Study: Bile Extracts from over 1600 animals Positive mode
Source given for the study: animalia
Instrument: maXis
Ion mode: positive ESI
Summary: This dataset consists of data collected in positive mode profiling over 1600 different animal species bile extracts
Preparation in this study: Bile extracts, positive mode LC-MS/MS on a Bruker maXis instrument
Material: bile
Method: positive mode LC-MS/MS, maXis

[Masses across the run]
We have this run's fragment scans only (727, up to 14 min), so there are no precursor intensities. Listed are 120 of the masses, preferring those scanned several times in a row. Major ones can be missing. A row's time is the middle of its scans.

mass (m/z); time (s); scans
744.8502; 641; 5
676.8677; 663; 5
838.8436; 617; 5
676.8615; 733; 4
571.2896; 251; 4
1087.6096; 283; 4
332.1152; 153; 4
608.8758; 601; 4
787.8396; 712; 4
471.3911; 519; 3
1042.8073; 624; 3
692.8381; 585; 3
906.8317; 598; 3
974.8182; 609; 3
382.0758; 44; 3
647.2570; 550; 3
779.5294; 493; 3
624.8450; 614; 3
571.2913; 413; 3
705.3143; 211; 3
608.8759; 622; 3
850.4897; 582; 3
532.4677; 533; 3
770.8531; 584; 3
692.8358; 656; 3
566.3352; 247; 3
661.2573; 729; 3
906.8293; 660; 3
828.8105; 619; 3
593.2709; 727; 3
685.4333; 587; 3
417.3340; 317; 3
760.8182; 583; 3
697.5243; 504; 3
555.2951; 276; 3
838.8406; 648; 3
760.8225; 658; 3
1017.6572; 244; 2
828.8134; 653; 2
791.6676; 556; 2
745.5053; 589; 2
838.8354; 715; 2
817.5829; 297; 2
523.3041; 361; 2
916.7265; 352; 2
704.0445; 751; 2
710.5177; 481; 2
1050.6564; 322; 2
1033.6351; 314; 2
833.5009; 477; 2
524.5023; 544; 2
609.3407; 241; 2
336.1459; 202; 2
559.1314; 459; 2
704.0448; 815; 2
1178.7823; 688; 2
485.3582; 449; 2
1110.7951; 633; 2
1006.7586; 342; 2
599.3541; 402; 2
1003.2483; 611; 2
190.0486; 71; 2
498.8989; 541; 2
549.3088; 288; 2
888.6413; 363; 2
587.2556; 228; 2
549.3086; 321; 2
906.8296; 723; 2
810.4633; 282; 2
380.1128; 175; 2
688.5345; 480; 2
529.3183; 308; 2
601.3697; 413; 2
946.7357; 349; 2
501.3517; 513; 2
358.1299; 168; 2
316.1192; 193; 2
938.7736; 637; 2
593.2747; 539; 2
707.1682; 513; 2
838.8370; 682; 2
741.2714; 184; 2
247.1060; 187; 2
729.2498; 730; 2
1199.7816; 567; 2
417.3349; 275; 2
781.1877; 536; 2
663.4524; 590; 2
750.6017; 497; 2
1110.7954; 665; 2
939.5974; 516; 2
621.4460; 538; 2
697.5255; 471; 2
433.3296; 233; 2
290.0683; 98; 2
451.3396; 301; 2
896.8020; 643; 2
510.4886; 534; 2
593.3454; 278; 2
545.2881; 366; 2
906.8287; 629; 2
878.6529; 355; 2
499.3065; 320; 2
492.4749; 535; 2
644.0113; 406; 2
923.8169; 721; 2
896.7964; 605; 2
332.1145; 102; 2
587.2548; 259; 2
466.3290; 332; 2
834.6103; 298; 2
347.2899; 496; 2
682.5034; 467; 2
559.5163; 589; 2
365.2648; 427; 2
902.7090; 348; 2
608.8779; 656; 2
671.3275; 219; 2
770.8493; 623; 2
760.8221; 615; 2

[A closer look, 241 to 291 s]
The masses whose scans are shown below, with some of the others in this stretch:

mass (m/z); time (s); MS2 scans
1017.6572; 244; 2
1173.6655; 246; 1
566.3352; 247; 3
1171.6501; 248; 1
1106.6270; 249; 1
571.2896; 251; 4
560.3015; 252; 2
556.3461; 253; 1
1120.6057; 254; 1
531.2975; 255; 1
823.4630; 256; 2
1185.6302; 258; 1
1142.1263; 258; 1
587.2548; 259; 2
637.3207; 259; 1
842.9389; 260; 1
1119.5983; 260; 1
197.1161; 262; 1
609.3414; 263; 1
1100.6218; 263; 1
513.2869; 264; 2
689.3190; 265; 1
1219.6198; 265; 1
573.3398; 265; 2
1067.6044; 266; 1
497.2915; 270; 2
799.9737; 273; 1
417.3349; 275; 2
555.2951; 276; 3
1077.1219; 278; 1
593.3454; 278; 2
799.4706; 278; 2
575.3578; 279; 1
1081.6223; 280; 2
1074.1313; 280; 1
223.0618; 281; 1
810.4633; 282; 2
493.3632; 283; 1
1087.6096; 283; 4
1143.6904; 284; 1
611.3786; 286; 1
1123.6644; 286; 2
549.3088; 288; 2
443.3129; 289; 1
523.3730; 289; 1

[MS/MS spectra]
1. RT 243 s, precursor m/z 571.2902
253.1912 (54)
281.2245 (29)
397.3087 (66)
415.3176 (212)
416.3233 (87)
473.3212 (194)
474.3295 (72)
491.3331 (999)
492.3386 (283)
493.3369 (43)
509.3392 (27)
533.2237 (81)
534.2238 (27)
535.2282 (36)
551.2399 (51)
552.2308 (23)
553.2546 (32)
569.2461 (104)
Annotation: Ion C27H48NaO9S+, likely [M+Na]+ of C27H48O9S; structure open. Class: Steroids and steroid derivatives.
Peaks: 415.3176: C25H44NaO3+ | 473.3212: C27H46NaO5+ | 491.3331: C27H48NaO6+

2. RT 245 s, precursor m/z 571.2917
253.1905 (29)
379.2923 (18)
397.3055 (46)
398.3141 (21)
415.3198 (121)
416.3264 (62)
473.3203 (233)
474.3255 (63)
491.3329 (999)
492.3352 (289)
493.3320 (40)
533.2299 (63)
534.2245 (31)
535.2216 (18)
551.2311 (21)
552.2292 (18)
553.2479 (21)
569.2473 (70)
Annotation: Ion C27H48NaO9S+, likely [M+Na]+ of C27H48O9S; structure open. Class: Steroids and steroid derivatives.
Peaks: 397.3055: C25H42NaO2+ | 473.3203: C27H46NaO5+ | 491.3329: C27H48NaO6+

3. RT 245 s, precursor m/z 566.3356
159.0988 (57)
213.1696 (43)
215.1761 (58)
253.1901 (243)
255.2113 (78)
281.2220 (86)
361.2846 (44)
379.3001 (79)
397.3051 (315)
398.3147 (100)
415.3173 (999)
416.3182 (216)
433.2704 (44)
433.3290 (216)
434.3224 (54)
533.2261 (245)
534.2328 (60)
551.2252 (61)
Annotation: Comes out with scan 1, and together they fit one molecule, C27H48O9S, as [M+Na]+ there and [M+NH4]+ here. So this ion is probably C27H52NO9S+.

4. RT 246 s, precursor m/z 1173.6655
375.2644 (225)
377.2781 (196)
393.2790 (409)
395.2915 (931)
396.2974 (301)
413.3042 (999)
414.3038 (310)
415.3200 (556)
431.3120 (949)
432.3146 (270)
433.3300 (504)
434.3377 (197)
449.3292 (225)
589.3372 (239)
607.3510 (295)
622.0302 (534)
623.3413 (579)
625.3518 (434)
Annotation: Best ion formula, uncertain: C58H101N4O16S2+. Another ion of the same compound would help confirm this.
Peaks: 414.3038: C23H44NO3S+

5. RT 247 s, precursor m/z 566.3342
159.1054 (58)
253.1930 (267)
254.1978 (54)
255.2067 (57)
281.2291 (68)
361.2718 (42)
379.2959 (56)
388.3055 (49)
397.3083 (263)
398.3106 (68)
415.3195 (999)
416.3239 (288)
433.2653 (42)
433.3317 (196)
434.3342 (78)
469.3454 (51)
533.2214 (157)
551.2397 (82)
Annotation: Appears at about the same time as scan 1, and together they fit one molecule, C27H48O9S, as [M+Na]+ there and [M+NH4]+ here. Tentatively 5beta-scymnol sulfate, CC(CCC(O)C(CO)COS(=O)(=O)O)C1CCC2C3C(O)CC4CC(O)CCC4(C)C3CC(O)C12C or a related isomer (C27H48O9S, [M+NH4]+). Class: Steroids and steroid derivatives.
Peaks: 253.1930: C19H25+ | 281.2291: C18H33S+ | 415.3195: C24H47O3S+ | 433.3317: C24H49O4S+
Candidates for C27H48O9S [M+NH4]+, with the chance of each: 18% 5beta-scymnol sulfate, CC(CCC(O)C(CO)COS(=O)(=O)O)C1CCC2C3C(O)CC4CC(O)CCC4(C)C3CC(O)C12C | 82% something else

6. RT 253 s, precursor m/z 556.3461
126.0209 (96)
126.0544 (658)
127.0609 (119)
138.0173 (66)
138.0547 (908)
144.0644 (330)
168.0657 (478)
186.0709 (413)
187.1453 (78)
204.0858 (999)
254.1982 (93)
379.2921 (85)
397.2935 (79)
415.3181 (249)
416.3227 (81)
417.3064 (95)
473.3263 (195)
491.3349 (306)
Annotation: Best ion formula, uncertain: C29H50NO9+.
Peaks: 126.0544: C6H8NO2+ | 138.0173: C6H4NO3+ | 138.0547: C7H8NO2+ | 144.0644: C6H10NO3+ | 168.0657: C8H10NO3+ | 204.0858: C8H14NO5+ | 397.2935: C23H41O5+ | 415.3181: C27H43O3+

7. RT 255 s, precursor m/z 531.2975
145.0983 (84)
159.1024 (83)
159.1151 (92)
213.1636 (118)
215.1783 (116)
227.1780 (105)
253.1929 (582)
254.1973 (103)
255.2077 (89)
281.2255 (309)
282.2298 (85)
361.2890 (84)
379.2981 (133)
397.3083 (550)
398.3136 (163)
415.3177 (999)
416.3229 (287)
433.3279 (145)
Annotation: The ion is C27H47O8S+. This scan alone may not settle the call. Much of the strong signal is not assigned to this ion.

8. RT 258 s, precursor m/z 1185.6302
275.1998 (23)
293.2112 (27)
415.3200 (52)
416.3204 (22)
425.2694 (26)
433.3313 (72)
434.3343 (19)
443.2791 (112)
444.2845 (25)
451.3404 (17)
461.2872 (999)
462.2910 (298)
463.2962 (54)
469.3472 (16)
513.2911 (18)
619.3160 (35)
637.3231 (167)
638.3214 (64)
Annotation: The ion is C58H102KN2O16S2+. Another ion of the same compound would help confirm this.

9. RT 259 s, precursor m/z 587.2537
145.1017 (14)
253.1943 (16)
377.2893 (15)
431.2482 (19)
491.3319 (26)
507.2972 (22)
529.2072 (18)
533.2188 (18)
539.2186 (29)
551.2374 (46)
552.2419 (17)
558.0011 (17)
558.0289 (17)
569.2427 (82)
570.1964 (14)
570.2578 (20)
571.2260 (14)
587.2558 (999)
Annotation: Precursor loses H2O to 569.2427, 3 H2O to 533.2188, SO3 to 507.2972. Small ions: 145.1017 C11H13+. Candidate ion formulas, none certain: C25H39N4O12+ 0.20.

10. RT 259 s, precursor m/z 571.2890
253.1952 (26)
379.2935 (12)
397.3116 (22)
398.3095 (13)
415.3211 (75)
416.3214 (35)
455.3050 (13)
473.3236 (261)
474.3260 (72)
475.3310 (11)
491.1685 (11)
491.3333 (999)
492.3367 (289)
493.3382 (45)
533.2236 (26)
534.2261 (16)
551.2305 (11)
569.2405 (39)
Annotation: This mass peaks at the same time as that of scan 5, and the two masses fit one molecule, C27H48O9S, as [M+NH4]+ there and [M+Na]+ here. That would make the ion C27H48NaO9S+.
Peaks: 473.3236: C27H46NaO5+ | 491.3333: C27H48NaO6+

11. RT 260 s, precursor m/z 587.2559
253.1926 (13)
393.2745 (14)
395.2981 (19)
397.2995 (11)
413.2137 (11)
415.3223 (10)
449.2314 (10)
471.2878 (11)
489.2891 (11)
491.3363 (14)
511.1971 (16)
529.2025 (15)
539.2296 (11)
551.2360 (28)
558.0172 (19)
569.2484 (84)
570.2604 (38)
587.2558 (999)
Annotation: Precursor loses H2O to 569.2484, 2 H2O to 551.2360.

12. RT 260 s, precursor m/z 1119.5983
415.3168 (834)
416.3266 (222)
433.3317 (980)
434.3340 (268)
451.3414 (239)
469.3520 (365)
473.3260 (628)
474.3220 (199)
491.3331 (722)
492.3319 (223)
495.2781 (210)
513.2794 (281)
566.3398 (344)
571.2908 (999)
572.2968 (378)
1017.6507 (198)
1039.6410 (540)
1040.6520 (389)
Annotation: Best ion formula, uncertain: C54H96NaO18S2+. Class: Steroids and steroid derivatives.
Peaks: 1039.6410: C54H96NaO15S+

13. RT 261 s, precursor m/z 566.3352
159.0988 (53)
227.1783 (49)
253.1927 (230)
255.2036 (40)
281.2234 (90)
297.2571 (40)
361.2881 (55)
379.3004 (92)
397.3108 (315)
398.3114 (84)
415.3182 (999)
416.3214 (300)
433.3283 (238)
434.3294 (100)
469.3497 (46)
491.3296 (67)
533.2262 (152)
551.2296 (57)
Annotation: This mass peaks at the same time as that of scan 1, and the two masses fit one molecule, C27H48O9S, as [M+Na]+ there and [M+NH4]+ here. The ion is then C27H52NO9S+.

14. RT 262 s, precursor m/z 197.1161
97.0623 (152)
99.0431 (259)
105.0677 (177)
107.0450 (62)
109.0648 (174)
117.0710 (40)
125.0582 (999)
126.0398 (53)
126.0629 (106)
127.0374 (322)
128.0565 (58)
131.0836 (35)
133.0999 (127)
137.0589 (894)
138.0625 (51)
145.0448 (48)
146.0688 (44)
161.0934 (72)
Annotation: Ion C11H17O3+, likely [M+H]+ of C11H16O3; structure open.
Peaks: 99.0431: C5H7O2+ | 109.0648: C7H9O+ | 117.0710: C9H9+ | 125.0582: C7H9O2+ | 127.0374: C6H7O3+ | 133.0999: C10H13+ | 137.0589: C8H9O2+

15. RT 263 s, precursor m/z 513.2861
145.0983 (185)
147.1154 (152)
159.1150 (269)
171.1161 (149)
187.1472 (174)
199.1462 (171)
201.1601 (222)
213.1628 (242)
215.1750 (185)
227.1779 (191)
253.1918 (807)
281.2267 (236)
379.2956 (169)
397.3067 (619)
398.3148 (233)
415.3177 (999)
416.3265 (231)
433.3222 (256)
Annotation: Tentatively 5beta-scymnol sulfate, CC(CCC(O)C(CO)COS(=O)(=O)O)C1CCC2C3C(O)CC4CC(O)CCC4(C)C3CC(O)C12C or a related isomer (C27H48O9S, [M+H-2H2O]+). Class: Steroids and steroid derivatives.
Peaks: 147.1154: C11H15+ | 159.1150: C12H15+ | 171.1161: C13H15+ | 187.1472: C14H19+ | 199.1462: C15H19+ | 213.1628: C16H21+ | 227.1779: C17H23+ | 415.3177: C27H43O3+
Candidates for C27H48O9S [M+H-2H2O]+, with the chance of each: 39% 5beta-scymnol sulfate, CC(CCC(O)C(CO)COS(=O)(=O)O)C1CCC2C3C(O)CC4CC(O)CCC4(C)C3CC(O)C12C | 61% something else

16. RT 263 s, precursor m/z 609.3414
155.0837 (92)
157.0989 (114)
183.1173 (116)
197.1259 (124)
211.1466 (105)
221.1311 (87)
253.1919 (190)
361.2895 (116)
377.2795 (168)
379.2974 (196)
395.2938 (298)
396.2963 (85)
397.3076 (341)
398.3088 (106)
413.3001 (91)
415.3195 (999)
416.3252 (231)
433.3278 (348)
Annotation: Best ion formula, uncertain: C32H50NO10+. What was isolated is the M+1 isotope of that ion.

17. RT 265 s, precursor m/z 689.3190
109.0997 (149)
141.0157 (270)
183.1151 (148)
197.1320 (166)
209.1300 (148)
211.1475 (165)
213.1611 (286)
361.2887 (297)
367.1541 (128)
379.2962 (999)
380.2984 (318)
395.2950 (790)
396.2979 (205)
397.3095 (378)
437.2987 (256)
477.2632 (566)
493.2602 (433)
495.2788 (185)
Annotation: Best ion formula, uncertain: C33H53O13S+.
Peaks: 109.0997: C8H13+ | 183.1151: C14H15+ | 197.1320: C15H17+ | 211.1475: C16H19+ | 379.2962: C27H39O+

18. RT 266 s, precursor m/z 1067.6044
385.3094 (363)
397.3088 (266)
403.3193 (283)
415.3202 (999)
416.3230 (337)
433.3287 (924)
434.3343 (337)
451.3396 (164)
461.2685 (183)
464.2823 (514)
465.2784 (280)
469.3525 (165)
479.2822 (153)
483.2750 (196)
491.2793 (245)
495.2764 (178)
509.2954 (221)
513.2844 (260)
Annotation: Best ion formula, uncertain: C54H97O16S2+. What was isolated is the M+2 isotope of that ion.

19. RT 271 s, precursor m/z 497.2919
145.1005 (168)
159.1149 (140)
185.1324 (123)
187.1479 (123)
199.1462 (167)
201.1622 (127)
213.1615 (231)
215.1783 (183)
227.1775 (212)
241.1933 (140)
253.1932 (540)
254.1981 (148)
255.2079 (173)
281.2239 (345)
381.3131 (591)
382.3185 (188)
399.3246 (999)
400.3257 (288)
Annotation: The ion is C27H45O6S+. Class: Steroids and steroid derivatives.
Peaks: 145.1005: C11H13+ | 185.1324: C14H17+ | 187.1479: C14H19+ | 199.1462: C15H19+ | 201.1622: C15H21+ | 213.1615: C16H21+ | 215.1783: C16H23+ | 227.1775: C17H23+ | 241.1933: C18H25+ | 253.1932: C19H25+ | 255.2079: C19H27+ | 281.2239: C21H29+ | 399.3246: C27H43O2+

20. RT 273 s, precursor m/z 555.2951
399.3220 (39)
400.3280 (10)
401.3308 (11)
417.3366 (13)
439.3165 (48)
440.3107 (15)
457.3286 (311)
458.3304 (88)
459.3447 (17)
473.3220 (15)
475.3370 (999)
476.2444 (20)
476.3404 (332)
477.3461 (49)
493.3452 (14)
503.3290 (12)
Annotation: Ion C27H48NaO8S+, likely [M+Na]+ of C27H48O8S; structure open. Class: Steroids and steroid derivatives.
Peaks: 457.3286: C27H46NaO4+ | 475.3370: C27H48NaO5+

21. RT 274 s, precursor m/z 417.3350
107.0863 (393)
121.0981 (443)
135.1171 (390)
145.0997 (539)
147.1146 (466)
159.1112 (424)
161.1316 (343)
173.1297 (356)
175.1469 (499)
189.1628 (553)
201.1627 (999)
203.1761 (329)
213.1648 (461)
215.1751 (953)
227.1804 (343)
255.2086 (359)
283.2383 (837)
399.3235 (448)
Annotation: The ion is C27H45O3+. Class: Steroids and steroid derivatives. This scan alone may not settle the call.
Peaks: 107.0863: C8H11+ | 135.1171: C10H15+ | 145.0997: C11H13+ | 161.1316: C12H17+ | 175.1469: C13H19+ | 189.1628: C14H21+ | 201.1627: C15H21+ | 213.1648: C16H21+ | 227.1804: C17H23+ | 255.2086: C19H27+ | 399.3235: C27H43O2+

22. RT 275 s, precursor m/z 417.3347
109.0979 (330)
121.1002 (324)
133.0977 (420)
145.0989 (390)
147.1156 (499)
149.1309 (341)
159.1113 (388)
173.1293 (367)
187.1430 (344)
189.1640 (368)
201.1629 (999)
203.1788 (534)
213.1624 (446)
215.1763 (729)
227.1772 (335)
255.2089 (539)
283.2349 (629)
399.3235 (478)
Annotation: The ion is C27H45O3+.

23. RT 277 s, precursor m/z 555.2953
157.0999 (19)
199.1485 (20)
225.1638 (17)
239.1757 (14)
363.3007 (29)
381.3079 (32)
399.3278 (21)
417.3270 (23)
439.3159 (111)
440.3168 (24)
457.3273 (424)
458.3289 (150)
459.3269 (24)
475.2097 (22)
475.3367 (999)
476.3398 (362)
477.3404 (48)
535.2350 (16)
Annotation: The ion is C27H48NaO8S+. Class: Steroids and steroid derivatives.
Peaks: 457.3273: C27H46NaO4+ | 475.3367: C27H48NaO5+

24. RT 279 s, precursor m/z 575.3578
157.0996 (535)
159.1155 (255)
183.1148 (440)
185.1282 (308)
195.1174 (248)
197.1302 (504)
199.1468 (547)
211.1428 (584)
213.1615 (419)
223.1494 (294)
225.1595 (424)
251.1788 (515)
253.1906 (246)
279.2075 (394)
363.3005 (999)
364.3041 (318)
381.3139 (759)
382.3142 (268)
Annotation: Best ion formula, uncertain: C33H51O8+.
Peaks: 157.0996: C12H13+ | 159.1155: C12H15+ | 183.1148: C14H15+ | 195.1174: C15H15+ | 197.1302: C15H17+ | 199.1468: C15H19+ | 213.1615: C16H21+ | 223.1494: C17H19+ | 251.1788: C19H23+ | 363.3005: C27H39+ | 381.3139: C27H41O+

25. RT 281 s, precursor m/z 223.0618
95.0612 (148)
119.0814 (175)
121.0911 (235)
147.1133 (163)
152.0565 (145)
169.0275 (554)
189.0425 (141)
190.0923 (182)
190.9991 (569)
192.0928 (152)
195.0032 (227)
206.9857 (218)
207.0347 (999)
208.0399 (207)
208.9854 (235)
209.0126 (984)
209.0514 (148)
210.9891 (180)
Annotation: Likely siloxane background ion. This scan alone may not settle the call.

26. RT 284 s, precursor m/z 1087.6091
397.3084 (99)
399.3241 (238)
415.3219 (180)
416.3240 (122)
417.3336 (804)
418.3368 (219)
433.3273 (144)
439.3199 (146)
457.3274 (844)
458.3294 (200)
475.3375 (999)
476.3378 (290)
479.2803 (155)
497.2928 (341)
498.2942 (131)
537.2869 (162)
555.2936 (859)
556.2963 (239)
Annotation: The ion is C54H96NaO16S2+. Class: Steroids and steroid derivatives.

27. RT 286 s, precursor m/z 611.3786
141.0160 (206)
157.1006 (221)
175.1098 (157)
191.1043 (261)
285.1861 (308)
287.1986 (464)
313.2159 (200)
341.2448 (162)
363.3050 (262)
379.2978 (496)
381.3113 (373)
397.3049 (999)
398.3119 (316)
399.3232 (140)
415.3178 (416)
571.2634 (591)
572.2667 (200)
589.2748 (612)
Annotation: Best ion formula, uncertain: C33H55O10+. Much of the strong signal is not assigned to this ion.

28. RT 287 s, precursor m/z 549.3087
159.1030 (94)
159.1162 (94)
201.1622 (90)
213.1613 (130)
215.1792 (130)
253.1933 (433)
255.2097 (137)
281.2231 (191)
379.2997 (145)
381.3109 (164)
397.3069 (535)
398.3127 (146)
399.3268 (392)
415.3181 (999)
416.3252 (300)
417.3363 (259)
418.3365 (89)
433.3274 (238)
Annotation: Ion C27H49O9S+, likely [M+H]+ of C27H48O9S; structure open. Much of the strong signal is not assigned to this ion.

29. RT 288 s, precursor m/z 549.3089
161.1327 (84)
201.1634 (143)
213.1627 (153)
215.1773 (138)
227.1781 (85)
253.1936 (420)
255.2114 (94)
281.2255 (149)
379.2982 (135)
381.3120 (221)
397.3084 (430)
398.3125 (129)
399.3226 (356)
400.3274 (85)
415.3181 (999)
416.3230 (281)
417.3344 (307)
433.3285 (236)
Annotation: Ion C27H49O9S+, likely [M+H]+ of C27H48O9S; structure open. Much of the strong signal is not assigned to this ion.

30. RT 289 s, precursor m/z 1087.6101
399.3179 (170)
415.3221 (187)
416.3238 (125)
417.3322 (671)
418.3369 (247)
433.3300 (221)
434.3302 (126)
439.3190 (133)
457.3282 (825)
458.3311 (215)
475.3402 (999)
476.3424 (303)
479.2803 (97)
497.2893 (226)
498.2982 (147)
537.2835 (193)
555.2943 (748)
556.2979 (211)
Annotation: The ion is C54H96NaO16S2+. Class: Steroids and steroid derivatives.

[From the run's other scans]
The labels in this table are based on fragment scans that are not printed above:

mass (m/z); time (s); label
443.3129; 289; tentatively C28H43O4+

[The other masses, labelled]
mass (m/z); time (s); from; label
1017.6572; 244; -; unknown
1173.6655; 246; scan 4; tentatively C58H101N4O16S2+
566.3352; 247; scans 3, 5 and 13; tentatively 5beta-scymnol sulfate or an isomer, C27H48O9S [M+NH4]+
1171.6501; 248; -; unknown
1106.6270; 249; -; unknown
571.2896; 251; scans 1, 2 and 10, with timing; probably [M+Na]+ of the molecule that gives 566.3352 (tentatively 5beta-scymnol sulfate or an isomer)
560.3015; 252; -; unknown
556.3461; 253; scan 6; tentatively C29H50NO9+
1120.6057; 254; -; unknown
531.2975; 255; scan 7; probably C27H47O8S+ (the spectrum may be mixed)
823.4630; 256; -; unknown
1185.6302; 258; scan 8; probably C58H102KN2O16S2+
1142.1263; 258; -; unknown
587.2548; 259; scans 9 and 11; unknown
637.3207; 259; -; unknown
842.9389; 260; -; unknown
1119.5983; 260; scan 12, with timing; probably [2M+Na]+ of the molecule that gives 513.2869 (tentatively 5beta-scymnol sulfate or an isomer)
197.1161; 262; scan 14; probably C11H16O3 [M+H]+
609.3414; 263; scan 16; perhaps an isotope peak of C32H50NO10+
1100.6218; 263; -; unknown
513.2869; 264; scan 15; tentatively 5beta-scymnol sulfate or an isomer, C27H48O9S [M+H-2H2O]+
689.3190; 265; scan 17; tentatively C33H53O13S+
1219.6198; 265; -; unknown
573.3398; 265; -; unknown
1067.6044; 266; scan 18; perhaps an isotope peak of C54H97O16S2+
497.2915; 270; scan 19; C27H45O6S+
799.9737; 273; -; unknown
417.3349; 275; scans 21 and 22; probably C27H45O3+
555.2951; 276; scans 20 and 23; probably C27H48O8S [M+Na]+
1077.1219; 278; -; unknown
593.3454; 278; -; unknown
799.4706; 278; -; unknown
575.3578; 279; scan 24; tentatively C33H51O8+
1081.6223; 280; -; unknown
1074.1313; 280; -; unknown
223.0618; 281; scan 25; probably a siloxane background ion
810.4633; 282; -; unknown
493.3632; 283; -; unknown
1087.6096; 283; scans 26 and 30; C54H96NaO16S2+
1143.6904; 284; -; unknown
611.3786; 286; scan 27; tentatively C33H55O10+ (the spectrum may be mixed)
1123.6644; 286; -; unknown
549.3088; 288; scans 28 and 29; probably C27H48O9S [M+H]+ (the spectrum may be mixed)
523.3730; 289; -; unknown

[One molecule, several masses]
- At 247 s, 2 masses probably come from one molecule, tentatively 5beta-scymnol sulfate or an isomer (C27H48O9S): 566.3352 [M+NH4]+ and 571.2896 [M+Na]+.
- At 264 s, 2 masses probably come from one molecule, tentatively 5beta-scymnol sulfate or an isomer (C27H48O9S): 513.2869 [M+H-2H2O]+ and 1119.5983 [2M+Na]+.